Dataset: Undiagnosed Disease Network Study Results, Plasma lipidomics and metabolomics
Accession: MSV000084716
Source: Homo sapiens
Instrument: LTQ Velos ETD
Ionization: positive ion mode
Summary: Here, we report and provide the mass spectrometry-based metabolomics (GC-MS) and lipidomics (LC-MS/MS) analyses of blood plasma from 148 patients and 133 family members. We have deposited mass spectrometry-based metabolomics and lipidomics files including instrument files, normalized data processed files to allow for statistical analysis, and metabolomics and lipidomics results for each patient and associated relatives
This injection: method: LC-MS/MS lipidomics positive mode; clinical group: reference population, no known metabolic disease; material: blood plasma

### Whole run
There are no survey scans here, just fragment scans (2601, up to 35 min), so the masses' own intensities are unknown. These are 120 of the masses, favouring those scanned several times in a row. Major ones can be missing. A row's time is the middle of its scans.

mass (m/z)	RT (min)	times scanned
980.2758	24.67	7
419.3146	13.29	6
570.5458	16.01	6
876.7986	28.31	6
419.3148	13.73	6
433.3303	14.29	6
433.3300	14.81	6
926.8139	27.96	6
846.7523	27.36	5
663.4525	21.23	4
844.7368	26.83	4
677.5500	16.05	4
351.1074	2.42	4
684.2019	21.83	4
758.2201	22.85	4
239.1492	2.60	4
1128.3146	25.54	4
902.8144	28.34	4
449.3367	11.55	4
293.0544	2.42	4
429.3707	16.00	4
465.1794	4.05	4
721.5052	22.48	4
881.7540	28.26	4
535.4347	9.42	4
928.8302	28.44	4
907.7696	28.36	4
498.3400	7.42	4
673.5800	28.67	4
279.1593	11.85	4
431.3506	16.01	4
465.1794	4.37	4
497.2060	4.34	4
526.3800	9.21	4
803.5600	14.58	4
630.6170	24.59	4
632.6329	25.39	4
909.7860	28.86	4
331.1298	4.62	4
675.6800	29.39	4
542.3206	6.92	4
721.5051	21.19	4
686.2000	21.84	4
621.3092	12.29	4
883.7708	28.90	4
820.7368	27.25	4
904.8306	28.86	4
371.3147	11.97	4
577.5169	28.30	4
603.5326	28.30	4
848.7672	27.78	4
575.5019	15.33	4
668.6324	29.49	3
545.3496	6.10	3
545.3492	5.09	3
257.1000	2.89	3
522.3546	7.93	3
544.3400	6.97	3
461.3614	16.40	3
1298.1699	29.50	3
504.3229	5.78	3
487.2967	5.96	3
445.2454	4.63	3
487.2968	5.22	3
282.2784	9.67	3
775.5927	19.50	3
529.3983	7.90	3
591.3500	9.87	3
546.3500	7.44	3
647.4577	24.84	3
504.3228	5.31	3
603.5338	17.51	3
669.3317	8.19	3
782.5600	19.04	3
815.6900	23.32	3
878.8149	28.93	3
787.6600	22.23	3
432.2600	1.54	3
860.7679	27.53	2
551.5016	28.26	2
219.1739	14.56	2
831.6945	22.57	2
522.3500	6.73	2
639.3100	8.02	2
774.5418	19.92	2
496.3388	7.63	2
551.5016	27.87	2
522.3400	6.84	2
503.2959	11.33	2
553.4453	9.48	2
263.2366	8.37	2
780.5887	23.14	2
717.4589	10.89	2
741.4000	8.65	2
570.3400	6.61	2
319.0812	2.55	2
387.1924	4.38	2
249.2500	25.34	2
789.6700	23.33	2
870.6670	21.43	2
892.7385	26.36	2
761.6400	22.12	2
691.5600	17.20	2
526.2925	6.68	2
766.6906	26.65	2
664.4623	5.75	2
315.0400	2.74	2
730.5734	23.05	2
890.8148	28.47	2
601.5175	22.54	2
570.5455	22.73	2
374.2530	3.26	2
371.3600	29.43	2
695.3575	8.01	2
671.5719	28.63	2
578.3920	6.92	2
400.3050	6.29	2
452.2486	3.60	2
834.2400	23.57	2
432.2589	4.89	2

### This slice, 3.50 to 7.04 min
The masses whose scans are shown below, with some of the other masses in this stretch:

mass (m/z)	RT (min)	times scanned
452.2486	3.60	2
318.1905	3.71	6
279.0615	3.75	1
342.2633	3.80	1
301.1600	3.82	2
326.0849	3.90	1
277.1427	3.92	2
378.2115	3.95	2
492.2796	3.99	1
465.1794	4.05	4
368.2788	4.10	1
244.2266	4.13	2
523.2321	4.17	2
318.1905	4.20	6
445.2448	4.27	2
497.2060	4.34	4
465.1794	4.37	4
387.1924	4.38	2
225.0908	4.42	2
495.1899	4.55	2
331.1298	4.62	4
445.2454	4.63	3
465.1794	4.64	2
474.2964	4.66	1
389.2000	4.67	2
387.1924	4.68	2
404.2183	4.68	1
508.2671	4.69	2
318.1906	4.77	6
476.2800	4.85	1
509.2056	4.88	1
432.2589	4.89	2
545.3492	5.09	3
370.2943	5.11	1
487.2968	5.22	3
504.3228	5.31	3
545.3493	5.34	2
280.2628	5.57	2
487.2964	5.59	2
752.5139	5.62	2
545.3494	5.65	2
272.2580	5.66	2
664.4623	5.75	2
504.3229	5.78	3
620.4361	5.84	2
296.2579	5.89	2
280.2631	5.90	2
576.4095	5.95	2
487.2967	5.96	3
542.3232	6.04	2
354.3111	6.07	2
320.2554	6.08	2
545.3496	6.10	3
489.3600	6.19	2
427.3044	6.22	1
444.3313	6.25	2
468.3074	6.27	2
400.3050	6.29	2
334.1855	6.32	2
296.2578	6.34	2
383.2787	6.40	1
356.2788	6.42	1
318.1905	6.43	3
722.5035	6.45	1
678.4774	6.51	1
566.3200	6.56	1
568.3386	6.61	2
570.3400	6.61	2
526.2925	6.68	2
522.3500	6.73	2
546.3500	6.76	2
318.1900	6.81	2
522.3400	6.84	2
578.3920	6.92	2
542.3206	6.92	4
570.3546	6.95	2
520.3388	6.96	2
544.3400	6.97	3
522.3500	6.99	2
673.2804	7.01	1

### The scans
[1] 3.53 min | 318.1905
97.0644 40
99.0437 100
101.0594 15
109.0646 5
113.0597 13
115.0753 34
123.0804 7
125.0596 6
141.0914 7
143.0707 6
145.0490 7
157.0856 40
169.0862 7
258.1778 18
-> Likely formula C15H24O6 ([M+NH4]+, ion C15H28NO6+). Confidence 0.93.
Peak assignments:
- 97.0644: C6H9O+
- 99.0437: C5H7O2+
- 101.0594: C5H9O2+
- 109.0646: C7H9O+
- 113.0597: C6H9O2+
- 115.0753: C6H11O2+
- 123.0804: C8H11O+ loss of C7H17NO5
- 125.0596: C7H9O2+ loss of C8H19NO4
- 141.0914: C8H13O2+ loss of C7H15NO4
- 143.0707: C7H11O3+ loss of C8H17NO3
- 145.0490: C6H9O4+ loss of C9H19NO2
- 157.0856: C8H13O3+ loss of C7H15NO3
- 169.0862: C9H13O3+ loss of C6H15NO3

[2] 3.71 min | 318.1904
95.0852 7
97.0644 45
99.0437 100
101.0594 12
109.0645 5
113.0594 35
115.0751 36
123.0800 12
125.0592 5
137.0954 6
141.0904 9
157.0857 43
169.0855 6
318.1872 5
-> Likely formula C15H24O6 ([M+NH4]+, ion C15H28NO6+). Confidence 0.93.
Peak assignments:
- 95.0852: C7H11+
- 97.0644: C6H9O+
- 99.0437: C5H7O2+
- 101.0594: C5H9O2+
- 109.0645: C7H9O+
- 113.0594: C6H9O2+
- 115.0751: C6H11O2+
- 123.0800: C8H11O+ loss of C7H17NO5
- 125.0592: C7H9O2+ loss of C8H19NO4
- 137.0954: C9H13O+ loss of C6H15NO5
- 141.0904: C8H13O2+ loss of C7H15NO4
- 157.0857: C8H13O3+ loss of C7H15NO3
- 169.0855: C9H13O3+ loss of C6H15NO3
- 318.1872: C15H28NO6+ precursor

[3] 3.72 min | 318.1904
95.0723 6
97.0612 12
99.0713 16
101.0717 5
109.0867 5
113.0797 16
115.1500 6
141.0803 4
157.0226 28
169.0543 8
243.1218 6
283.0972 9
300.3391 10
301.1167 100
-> The ion is C15H28NO6+. This scan alone may not settle the call. Some main peaks are unassigned, so the spectrum may be mixed.

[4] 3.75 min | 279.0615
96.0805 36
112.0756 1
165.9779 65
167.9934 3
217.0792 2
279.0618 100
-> Likely formula C13H14N2OS2 ([M+H]+, ion C13H15N2OS2+). Confidence 0.90.
Peak assignments:
- 96.0805: C6H10N+ loss of C7H5NOS2
- 165.9779: C7H4NS2+ loss of C6H11NO
- 167.9934: C7H6NS2+ loss of C6H9NO
- 279.0618: C13H15N2OS2+ precursor

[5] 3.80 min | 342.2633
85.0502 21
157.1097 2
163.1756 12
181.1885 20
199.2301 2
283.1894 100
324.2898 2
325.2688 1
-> Tentative composition C19H36NO4+. Confidence 0.66.
Peak assignments:
- 283.1894: C16H27O4+ loss of C3H9N

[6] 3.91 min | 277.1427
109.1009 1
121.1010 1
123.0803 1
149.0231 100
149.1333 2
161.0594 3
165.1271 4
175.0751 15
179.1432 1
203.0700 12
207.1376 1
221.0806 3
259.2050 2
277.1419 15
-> The ion is C16H21O4+. Confidence 1.00.
Peak assignments:
- 149.0231: C8H5O3+ loss of C8H16O
- 165.1271: C11H17O+ loss of C5H4O3
- 175.0751: C11H11O2+ loss of C5H10O2
- 203.0700: C12H11O3+ loss of C4H10O
- 277.1419: C16H21O4+ precursor

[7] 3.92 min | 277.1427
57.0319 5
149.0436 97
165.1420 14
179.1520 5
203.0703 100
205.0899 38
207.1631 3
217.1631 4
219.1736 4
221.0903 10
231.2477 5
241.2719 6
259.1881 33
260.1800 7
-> The ion is C16H21O4+. This scan alone may not settle the call. Some main peaks are unassigned, so the spectrum may be mixed.

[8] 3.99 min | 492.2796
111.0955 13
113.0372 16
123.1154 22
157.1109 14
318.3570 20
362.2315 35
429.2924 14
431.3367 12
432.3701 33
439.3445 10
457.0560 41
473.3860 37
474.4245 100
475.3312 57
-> The ion is C23H42NO10+. This scan alone may not settle the call. Some main peaks are unassigned, so the spectrum may be mixed.

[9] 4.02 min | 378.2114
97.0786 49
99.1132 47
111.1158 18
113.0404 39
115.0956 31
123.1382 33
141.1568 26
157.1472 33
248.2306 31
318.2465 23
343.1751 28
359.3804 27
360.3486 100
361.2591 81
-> Tentative composition C17H32NO8+. This scan alone may not settle the call. Some main peaks are unassigned, so the spectrum may be mixed.

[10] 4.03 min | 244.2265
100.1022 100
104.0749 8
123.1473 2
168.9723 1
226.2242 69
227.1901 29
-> Tentative composition C14H30NO2+. Some main peaks are unassigned, so the spectrum may be mixed.

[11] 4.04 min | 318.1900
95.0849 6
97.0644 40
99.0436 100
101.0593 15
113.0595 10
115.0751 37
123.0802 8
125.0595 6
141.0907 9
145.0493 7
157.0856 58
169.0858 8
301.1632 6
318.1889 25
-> The ion is C15H28NO6+. Confidence 0.99.
Peak assignments:
- 95.0849: C7H11+
- 97.0644: C6H9O+
- 99.0436: C5H7O2+
- 101.0593: C5H9O2+
- 113.0595: C6H9O2+
- 115.0751: C6H11O2+
- 123.0802: C8H11O+ loss of C7H17NO5
- 125.0595: C7H9O2+ loss of C8H19NO4
- 141.0907: C8H13O2+ loss of C7H15NO4
- 145.0493: C6H9O4+ loss of C9H19NO2
- 157.0856: C8H13O3+ loss of C7H15NO3
- 169.0858: C9H13O3+ loss of C6H15NO3
- 301.1632: C15H25O6+ loss of NH3
- 318.1889: C15H28NO6+ precursor

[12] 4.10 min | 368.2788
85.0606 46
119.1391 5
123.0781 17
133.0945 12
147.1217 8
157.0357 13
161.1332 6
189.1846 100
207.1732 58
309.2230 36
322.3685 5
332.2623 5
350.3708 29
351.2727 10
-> The ion is C21H38NO4+. Confidence 0.94.
Peak assignments:
- 157.0357: C6H7NO4+•
- 189.1846: C11H25O2+ loss of C10H13NO2
- 207.1732: C14H23O+ loss of C7H15NO3

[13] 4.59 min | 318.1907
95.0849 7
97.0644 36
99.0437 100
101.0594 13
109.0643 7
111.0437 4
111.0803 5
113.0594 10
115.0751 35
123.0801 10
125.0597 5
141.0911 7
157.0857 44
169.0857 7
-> Likely formula C15H24O6 ([M+NH4]+, ion C15H28NO6+). Confidence 0.93.
Peak assignments:
- 95.0849: C7H11+
- 97.0644: C6H9O+
- 99.0437: C5H7O2+
- 101.0594: C5H9O2+
- 109.0643: C7H9O+
- 111.0437: C6H7O2+
- 111.0803: C7H11O+
- 113.0594: C6H9O2+
- 115.0751: C6H11O2+
- 123.0801: C8H11O+ loss of C7H17NO5
- 125.0597: C7H9O2+ loss of C8H19NO4
- 141.0911: C8H13O2+ loss of C7H15NO4
- 157.0857: C8H13O3+ loss of C7H15NO3
- 169.0857: C9H13O3+ loss of C6H15NO3

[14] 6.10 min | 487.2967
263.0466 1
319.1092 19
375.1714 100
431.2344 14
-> [M+H]+ of C29H43O4P; best candidate, uncertain: CC(C)(C)c1cc2c(c(C(C)(C)C)c1)OP(=O)(O)Oc1c(cc(C(C)(C)C)cc1C(C)(C)C)C2. Confidence 0.54.
Peak assignments:
- 319.1092: C17H20O4P+ loss of C12H24
- 375.1714: C21H28O4P+ loss of C8H16
- 431.2344: C25H36O4P+ loss of C4H8
Ranked candidates for C29H43O4P [M+H]+:
- CC(C)(C)c1cc2c(c(C(C)(C)C)c1)OP(=O)(O)Oc1c(cc(C(C)(C)C)cc1C(C)(C)C)C2 (0.54)
- CC(C)(C)c1ccc2c(C(C)(C)C)c1Cc1c(C(C)(C)C)ccc(c1C(C)(C)C)OP(=O)(O)O2 (0.04)
- COP1(=O)Oc2c(cc(C(C)(C)C)cc2C(C)(C)C)-c2cc(C(C)(C)C)cc(C(C)(C)C)c2O1 (0.04)
- CC(C)(C)c1cc2c(c(C(C)(C)C)c1)Cc1c(cc(C(C)(C)C)cc1C(C)(C)C)OP(=O)(O)O2 (0.04)
- none of these (0.34)

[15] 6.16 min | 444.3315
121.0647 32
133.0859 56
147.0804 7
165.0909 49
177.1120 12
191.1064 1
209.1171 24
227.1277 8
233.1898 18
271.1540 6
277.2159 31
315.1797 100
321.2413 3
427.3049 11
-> [M+NH4]+ of C24H42O6, probably CC(C)(C)CC(C)(C)c1ccc(OCCOCCOCCOCCOCCO)cc1. Confidence 0.71.
Peak assignments:
- 121.0647: C8H9O+
- 147.0804: C10H11O+
- 165.0909: C10H13O2+
- 209.1171: C12H17O3+
- 227.1277: C12H19O4+
- 233.1898: C16H25O+
- 271.1540: C14H23O5+ loss of C10H23NO
- 315.1797: C16H27O6+ loss of C8H19N
- 427.3049: C24H43O6+ loss of NH3
Ranked candidates for C24H42O6 [M+NH4]+:
- CC(C)(C)CC(C)(C)c1ccc(OCCOCCOCCOCCOCCO)cc1 (0.71)
- CCCCCC(C)(C)c1ccc(OCCOCCOCCOCCOCCO)cc1 (0.04)
- none of these (0.25)

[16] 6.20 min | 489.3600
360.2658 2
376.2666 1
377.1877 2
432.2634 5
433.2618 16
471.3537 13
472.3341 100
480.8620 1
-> Tentative composition C26H50NO7+. What was isolated is the M+1 isotope of that ion.

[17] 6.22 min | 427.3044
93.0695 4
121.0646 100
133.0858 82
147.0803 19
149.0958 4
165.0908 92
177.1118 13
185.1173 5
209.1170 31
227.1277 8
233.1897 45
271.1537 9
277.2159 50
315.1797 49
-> Elutes with scan 15, and together they fit one molecule, C24H42O6, as [M+NH4]+ there and [M+H]+ here. [M+H]+ of C24H42O6; best candidate, uncertain: CC(C)(C)CC(C)(C)c1ccc(OCCOCCOCCOCCOCCO)cc1. Confidence 0.69.
Peak assignments:
- 121.0646: C8H9O+
- 147.0803: C10H11O+
- 165.0908: C10H13O2+
- 185.1173: C10H17O3+
- 209.1170: C12H17O3+
- 227.1277: C12H19O4+
- 233.1897: C16H25O+ loss of C8H18O5
- 271.1537: C14H23O5+ loss of C10H20O
- 277.2159: C18H29O2+ loss of C6H14O4
- 315.1797: C16H27O6+ loss of C8H16
Ranked candidates for C24H42O6 [M+H]+:
- CC(C)(C)CC(C)(C)c1ccc(OCCOCCOCCOCCOCCO)cc1 (0.69)
- CCCCCC(C)(C)c1ccc(OCCOCCOCCOCCOCCO)cc1 (0.04)
- none of these (0.27)

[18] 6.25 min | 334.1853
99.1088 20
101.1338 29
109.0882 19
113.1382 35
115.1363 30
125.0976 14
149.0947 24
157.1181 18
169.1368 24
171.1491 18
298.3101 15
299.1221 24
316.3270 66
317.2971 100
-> The ion is C15H28NO7+. This scan alone may not settle the call. Some main peaks are unassigned, so the spectrum may be mixed.

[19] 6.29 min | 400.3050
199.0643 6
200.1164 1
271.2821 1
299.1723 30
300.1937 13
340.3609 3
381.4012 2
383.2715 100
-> Tentative composition C22H42NO5+. Some main peaks are unassigned, so the spectrum may be mixed.

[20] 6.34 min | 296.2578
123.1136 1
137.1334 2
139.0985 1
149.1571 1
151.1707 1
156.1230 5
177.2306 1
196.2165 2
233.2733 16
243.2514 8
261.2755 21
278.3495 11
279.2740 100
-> The ion is C18H34NO2+. This scan alone may not settle the call. Some main peaks are unassigned, so the spectrum may be mixed.

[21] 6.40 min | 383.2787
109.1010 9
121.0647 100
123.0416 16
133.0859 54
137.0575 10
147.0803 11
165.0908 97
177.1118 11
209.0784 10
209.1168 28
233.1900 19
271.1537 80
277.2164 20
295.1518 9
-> [M+H]+ of C22H38O5, probably Triton X-45(n=4), CC(C)(C)CC(C)(C)c1ccc(OCCOCCOCCOCCO)cc1. Confidence 0.72.
Peak assignments:
- 109.1010: C8H13+
- 121.0647: C8H9O+
- 147.0803: C10H11O+
- 165.0908: C10H13O2+
- 209.1168: C12H17O3+ loss of C10H22O2
- 233.1900: C16H25O+ loss of C6H14O4
- 271.1537: C14H23O5+ loss of C8H16
- 277.2164: C18H29O2+ loss of C4H10O3
Ranked candidates for C22H38O5 [M+H]+:
- Triton X-45(n=4), CC(C)(C)CC(C)(C)c1ccc(OCCOCCOCCOCCO)cc1 (0.72)
- none of these (0.28)

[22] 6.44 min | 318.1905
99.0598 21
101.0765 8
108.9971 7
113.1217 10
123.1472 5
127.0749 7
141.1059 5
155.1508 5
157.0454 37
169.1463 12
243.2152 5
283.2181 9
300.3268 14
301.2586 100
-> The ion is C15H28NO6+. This scan alone may not settle the call. Some main peaks are unassigned, so the spectrum may be mixed.

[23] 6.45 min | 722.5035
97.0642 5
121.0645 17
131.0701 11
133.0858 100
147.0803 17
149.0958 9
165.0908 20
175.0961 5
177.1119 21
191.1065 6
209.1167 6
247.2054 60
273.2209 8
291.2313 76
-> Tentatively CCCCCCCCCc1ccc(OCCOCCOCCOCCOCCOCCOCCOCCOCCOCCOCCO)cc1 or a related isomer (C37H68O12, [M+NH4]+). Confidence 0.53. Class: Phenol ethers.
Peak assignments:
- 97.0642: C6H9O+
- 121.0645: C8H9O+
- 131.0701: C6H11O3+
- 133.0858: C6H13O3+
- 147.0803: C10H11O+
- 149.0958: C10H13O+
- 165.0908: C10H13O2+
- 175.0961: C8H15O4+
- 177.1119: C8H17O4+
- 191.1065: C12H15O2+
- 209.1167: C12H17O3+
- 247.2054: C17H27O+
- 273.2209: C19H29O+
- 291.2313: C19H31O2+
Ranked candidates for C37H68O12 [M+NH4]+:
- CCCCCCCCCc1ccc(OCCOCCOCCOCCOCCOCCOCCOCCOCCOCCOCCO)cc1 (0.39)
- CCCCCCC(C)(C)c1ccc(OCCOCCOCCOCCOCCOCCOCCOCCOCCOCCOCCO)cc1 (0.05)
- CCC(C)CCC(CC)c1ccc(OCCOCCOCCOCCOCCOCCOCCOCCOCCOCCOCCO)cc1 (0.05)
- CCCCCC(C)(CC)c1ccc(OCCOCCOCCOCCOCCOCCOCCOCCOCCOCCOCCO)cc1 (0.04)
- none of these (0.47)

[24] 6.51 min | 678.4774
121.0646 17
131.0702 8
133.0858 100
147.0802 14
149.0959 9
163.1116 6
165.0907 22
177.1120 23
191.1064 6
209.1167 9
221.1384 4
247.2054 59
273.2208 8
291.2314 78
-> Tentatively CCCCCCCCCc1ccc(OCCOCCOCCOCCOCCOCCOCCOCCOCCOCCO)cc1 or a related isomer (C35H64O11, [M+NH4]+). Confidence 0.53. Class: Phenol ethers.
Peak assignments:
- 121.0646: C8H9O+
- 131.0702: C6H11O3+
- 133.0858: C6H13O3+
- 147.0802: C10H11O+
- 149.0959: C10H13O+
- 163.1116: C11H15O+
- 165.0907: C10H13O2+
- 177.1120: C8H17O4+
- 191.1064: C12H15O2+
- 209.1167: C12H17O3+
- 221.1384: C10H21O5+
- 247.2054: C17H27O+
- 273.2208: C19H29O+
- 291.2314: C19H31O2+
Ranked candidates for C35H64O11 [M+NH4]+:
- CCCCCCCCCc1ccc(OCCOCCOCCOCCOCCOCCOCCOCCOCCOCCO)cc1 (0.34)
- CC(C)CC(C)CC(C)c1ccc(OCCOCCOCCOCCOCCOCCOCCOCCOCCOCCO)cc1 (0.06)
- CCC(C)CCC(CC)c1ccc(OCCOCCOCCOCCOCCOCCOCCOCCOCCOCCO)cc1 (0.06)
- CCCCCCC(C)(C)c1ccc(OCCOCCOCCOCCOCCOCCOCCOCCOCCOCCO)cc1 (0.04)
- CC(C)CCCCCCc1ccc(OCCOCCOCCOCCOCCOCCOCCOCCOCCOCCO)cc1 (0.03)
- none of these (0.47)

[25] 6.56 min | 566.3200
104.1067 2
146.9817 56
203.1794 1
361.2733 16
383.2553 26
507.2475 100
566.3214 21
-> Likely the lipid LPC 20:4 (C28H50NO7P, [M+Na]+). Confidence 0.89.
Peak assignments:
- 146.9817: C2H5NaO4P+
- 361.2733: C23H37O3+
- 507.2475: C25H41NaO7P+ loss of C3H9N
- 566.3214: C28H50NNaO7P+ precursor

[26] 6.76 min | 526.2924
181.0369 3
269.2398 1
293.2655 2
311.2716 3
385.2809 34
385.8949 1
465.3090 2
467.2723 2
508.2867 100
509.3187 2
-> Tentative composition C30H36N7O2+. This scan alone may not settle the call.

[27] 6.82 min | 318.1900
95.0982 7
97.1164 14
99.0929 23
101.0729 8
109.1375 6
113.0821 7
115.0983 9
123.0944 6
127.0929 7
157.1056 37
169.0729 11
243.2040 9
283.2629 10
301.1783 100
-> The ion is C15H28NO6+. This scan alone may not settle the call. Some main peaks are unassigned, so the spectrum may be mixed.

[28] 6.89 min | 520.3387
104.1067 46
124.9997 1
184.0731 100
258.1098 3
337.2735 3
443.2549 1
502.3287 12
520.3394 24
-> Lipid: LPC 18:2 (C26H50NO7P, [M+H]+).
Peak assignments:
- 104.1067: C5H14NO+
- 184.0731: C5H15NO4P+
- 502.3287: C26H49NO6P+ loss of H2O
- 520.3394: C26H51NO7P+ precursor

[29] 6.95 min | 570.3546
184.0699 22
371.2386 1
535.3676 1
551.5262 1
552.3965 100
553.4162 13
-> The ion is C30H53NO7P+. This scan alone may not settle the call. Some main peaks are unassigned, so the spectrum may be mixed.

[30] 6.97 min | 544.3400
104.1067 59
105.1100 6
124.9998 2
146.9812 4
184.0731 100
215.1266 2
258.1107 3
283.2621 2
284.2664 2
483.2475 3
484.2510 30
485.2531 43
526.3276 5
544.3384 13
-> Likely the lipid LPC 20:4 (C28H50NO7P, [M+H]+). Confidence 0.86.
Peak assignments:
- 104.1067: C5H14NO+
- 184.0731: C5H15NO4P+
- 526.3276: C28H49NO6P+ loss of H2O
- 544.3384: C28H51NO7P+ precursor

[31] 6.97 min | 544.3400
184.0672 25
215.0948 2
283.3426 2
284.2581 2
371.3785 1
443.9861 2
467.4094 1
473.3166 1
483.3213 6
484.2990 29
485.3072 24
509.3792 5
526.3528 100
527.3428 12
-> Tentative composition C28H51NO7P+. This scan alone may not settle the call. Some main peaks are unassigned, so the spectrum may be mixed.

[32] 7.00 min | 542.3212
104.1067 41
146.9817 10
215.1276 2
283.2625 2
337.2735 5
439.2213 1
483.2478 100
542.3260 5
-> Elutes with scan 28, and together they fit one molecule, C26H50NO7P, as [M+H]+ there and [M+Na]+ here. So this ion is probably C26H50NNaO7P+.
Peak assignments:
- 104.1067: C5H14NO+
- 146.9817: C2H5NaO4P+
- 337.2735: C21H37O3+
- 483.2478: C23H41NaO7P+ loss of C3H9N
- 542.3260: C26H50NNaO7P+ precursor

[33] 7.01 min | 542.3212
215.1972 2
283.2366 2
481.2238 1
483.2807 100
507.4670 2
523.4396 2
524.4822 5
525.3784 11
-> Elutes with scan 28, and together they fit one molecule, C26H50NO7P, as [M+H]+ there and [M+Na]+ here. So this ion is probably C26H50NNaO7P+.

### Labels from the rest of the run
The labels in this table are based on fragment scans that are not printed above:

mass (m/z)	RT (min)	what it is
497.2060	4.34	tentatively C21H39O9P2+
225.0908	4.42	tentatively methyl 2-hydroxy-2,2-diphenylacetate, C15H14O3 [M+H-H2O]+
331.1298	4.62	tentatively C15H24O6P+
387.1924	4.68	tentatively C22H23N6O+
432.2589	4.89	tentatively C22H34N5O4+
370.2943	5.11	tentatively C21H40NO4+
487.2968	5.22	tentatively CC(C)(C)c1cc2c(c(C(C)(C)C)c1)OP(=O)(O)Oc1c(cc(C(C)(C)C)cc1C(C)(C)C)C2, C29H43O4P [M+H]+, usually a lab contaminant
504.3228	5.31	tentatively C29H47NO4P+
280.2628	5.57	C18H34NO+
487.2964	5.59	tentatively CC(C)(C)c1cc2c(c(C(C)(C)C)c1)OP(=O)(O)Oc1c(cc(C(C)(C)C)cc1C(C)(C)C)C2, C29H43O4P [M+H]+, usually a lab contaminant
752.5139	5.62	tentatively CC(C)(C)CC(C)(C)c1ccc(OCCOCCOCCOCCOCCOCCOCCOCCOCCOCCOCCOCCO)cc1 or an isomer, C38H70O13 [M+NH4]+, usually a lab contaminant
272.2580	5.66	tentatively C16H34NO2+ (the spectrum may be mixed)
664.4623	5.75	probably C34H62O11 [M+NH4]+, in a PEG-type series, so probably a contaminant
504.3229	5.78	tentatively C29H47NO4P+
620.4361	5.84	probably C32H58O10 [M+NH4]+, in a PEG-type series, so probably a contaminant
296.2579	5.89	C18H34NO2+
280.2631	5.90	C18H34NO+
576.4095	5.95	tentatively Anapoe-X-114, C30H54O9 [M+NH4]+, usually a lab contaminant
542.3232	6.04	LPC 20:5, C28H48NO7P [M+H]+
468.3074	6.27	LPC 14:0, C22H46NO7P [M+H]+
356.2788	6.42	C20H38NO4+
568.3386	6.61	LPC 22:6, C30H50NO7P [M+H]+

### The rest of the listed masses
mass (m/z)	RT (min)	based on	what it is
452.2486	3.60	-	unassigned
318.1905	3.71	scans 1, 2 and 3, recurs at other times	probably C15H24O6 [M+NH4]+ (perhaps background, or a peak's tail)
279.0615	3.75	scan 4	probably C13H14N2OS2 [M+H]+
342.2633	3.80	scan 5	tentatively C19H36NO4+
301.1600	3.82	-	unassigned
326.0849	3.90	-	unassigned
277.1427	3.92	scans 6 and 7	C16H21O4+
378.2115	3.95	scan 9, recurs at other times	tentatively C17H32NO8+ (the spectrum may be mixed) (perhaps background, or a peak's tail)
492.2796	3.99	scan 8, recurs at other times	probably C23H42NO10+ (the spectrum may be mixed) (perhaps background, or a peak's tail)
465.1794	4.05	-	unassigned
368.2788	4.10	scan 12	C21H38NO4+
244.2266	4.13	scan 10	tentatively C14H30NO2+ (the spectrum may be mixed)
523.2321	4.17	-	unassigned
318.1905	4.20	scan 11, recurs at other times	C15H28NO6+ (perhaps background, or a peak's tail)
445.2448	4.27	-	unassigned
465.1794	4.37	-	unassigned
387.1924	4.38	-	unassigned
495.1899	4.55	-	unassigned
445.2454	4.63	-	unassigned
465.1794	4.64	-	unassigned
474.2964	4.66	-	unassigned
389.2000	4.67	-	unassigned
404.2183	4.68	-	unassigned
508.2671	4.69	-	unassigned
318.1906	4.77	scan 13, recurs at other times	probably C15H24O6 [M+NH4]+ (perhaps background, or a peak's tail)
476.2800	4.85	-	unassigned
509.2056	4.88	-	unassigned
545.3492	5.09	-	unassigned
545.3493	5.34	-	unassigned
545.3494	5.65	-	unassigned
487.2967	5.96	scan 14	tentatively CC(C)(C)c1cc2c(c(C(C)(C)C)c1)OP(=O)(O)Oc1c(cc(C(C)(C)C)cc1C(C)(C)C)C2, C29H43O4P [M+H]+, usually a lab contaminant
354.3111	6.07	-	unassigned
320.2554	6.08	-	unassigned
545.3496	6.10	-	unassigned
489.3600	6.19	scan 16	perhaps an isotope peak of C26H50NO7+
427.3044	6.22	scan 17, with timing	probably [M+H]+ of the molecule that gives 444.3313 (likely CC(C)(C)CC(C)(C)c1ccc(OCCOCCOCCOCCOCCO)cc1), usually a lab contaminant
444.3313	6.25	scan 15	likely CC(C)(C)CC(C)(C)c1ccc(OCCOCCOCCOCCOCCO)cc1, C24H42O6 [M+NH4]+, usually a lab contaminant
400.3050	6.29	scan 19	tentatively C22H42NO5+ (the spectrum may be mixed)
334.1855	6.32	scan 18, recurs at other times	probably C15H28NO7+ (the spectrum may be mixed) (perhaps background, or a peak's tail)
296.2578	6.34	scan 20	probably C18H34NO2+ (the spectrum may be mixed)
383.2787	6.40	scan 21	likely Triton X-45(n=4), C22H38O5 [M+H]+, usually a lab contaminant
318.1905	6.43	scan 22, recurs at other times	probably C15H28NO6+ (the spectrum may be mixed) (perhaps background, or a peak's tail)
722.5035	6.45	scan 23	tentatively CCCCCCCCCc1ccc(OCCOCCOCCOCCOCCOCCOCCOCCOCCOCCOCCO)cc1 or an isomer, C37H68O12 [M+NH4]+, usually a lab contaminant
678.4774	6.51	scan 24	tentatively CCCCCCCCCc1ccc(OCCOCCOCCOCCOCCOCCOCCOCCOCCOCCO)cc1 or an isomer, C35H64O11 [M+NH4]+, usually a lab contaminant
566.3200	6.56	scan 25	likely LPC 20:4, C28H50NO7P [M+Na]+
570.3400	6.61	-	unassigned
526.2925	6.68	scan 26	tentatively C30H36N7O2+
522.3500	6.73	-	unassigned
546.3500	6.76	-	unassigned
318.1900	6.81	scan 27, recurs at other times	probably C15H28NO6+ (the spectrum may be mixed) (perhaps background, or a peak's tail)
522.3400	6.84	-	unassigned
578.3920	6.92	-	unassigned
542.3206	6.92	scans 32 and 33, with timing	probably [M+Na]+ of the molecule that gives 520.3388 (LPC 18:2)
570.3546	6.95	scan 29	probably C30H53NO7P+ (the spectrum may be mixed)
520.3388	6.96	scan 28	LPC 18:2, C26H50NO7P [M+H]+
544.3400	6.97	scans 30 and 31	likely LPC 20:4, C28H50NO7P [M+H]+
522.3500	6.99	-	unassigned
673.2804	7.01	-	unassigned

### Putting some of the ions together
- At 6.25 min, 2 masses probably come from one molecule, likely CC(C)(C)CC(C)(C)c1ccc(OCCOCCOCCOCCOCCO)cc1 (C24H42O6), usually a lab contaminant: 444.3313 [M+NH4]+ and 427.3044 [M+H]+.
- At 6.96 min, 2 masses probably come from one molecule, LPC 18:2 (C26H50NO7P): 520.3388 [M+H]+ and 542.3206 [M+Na]+.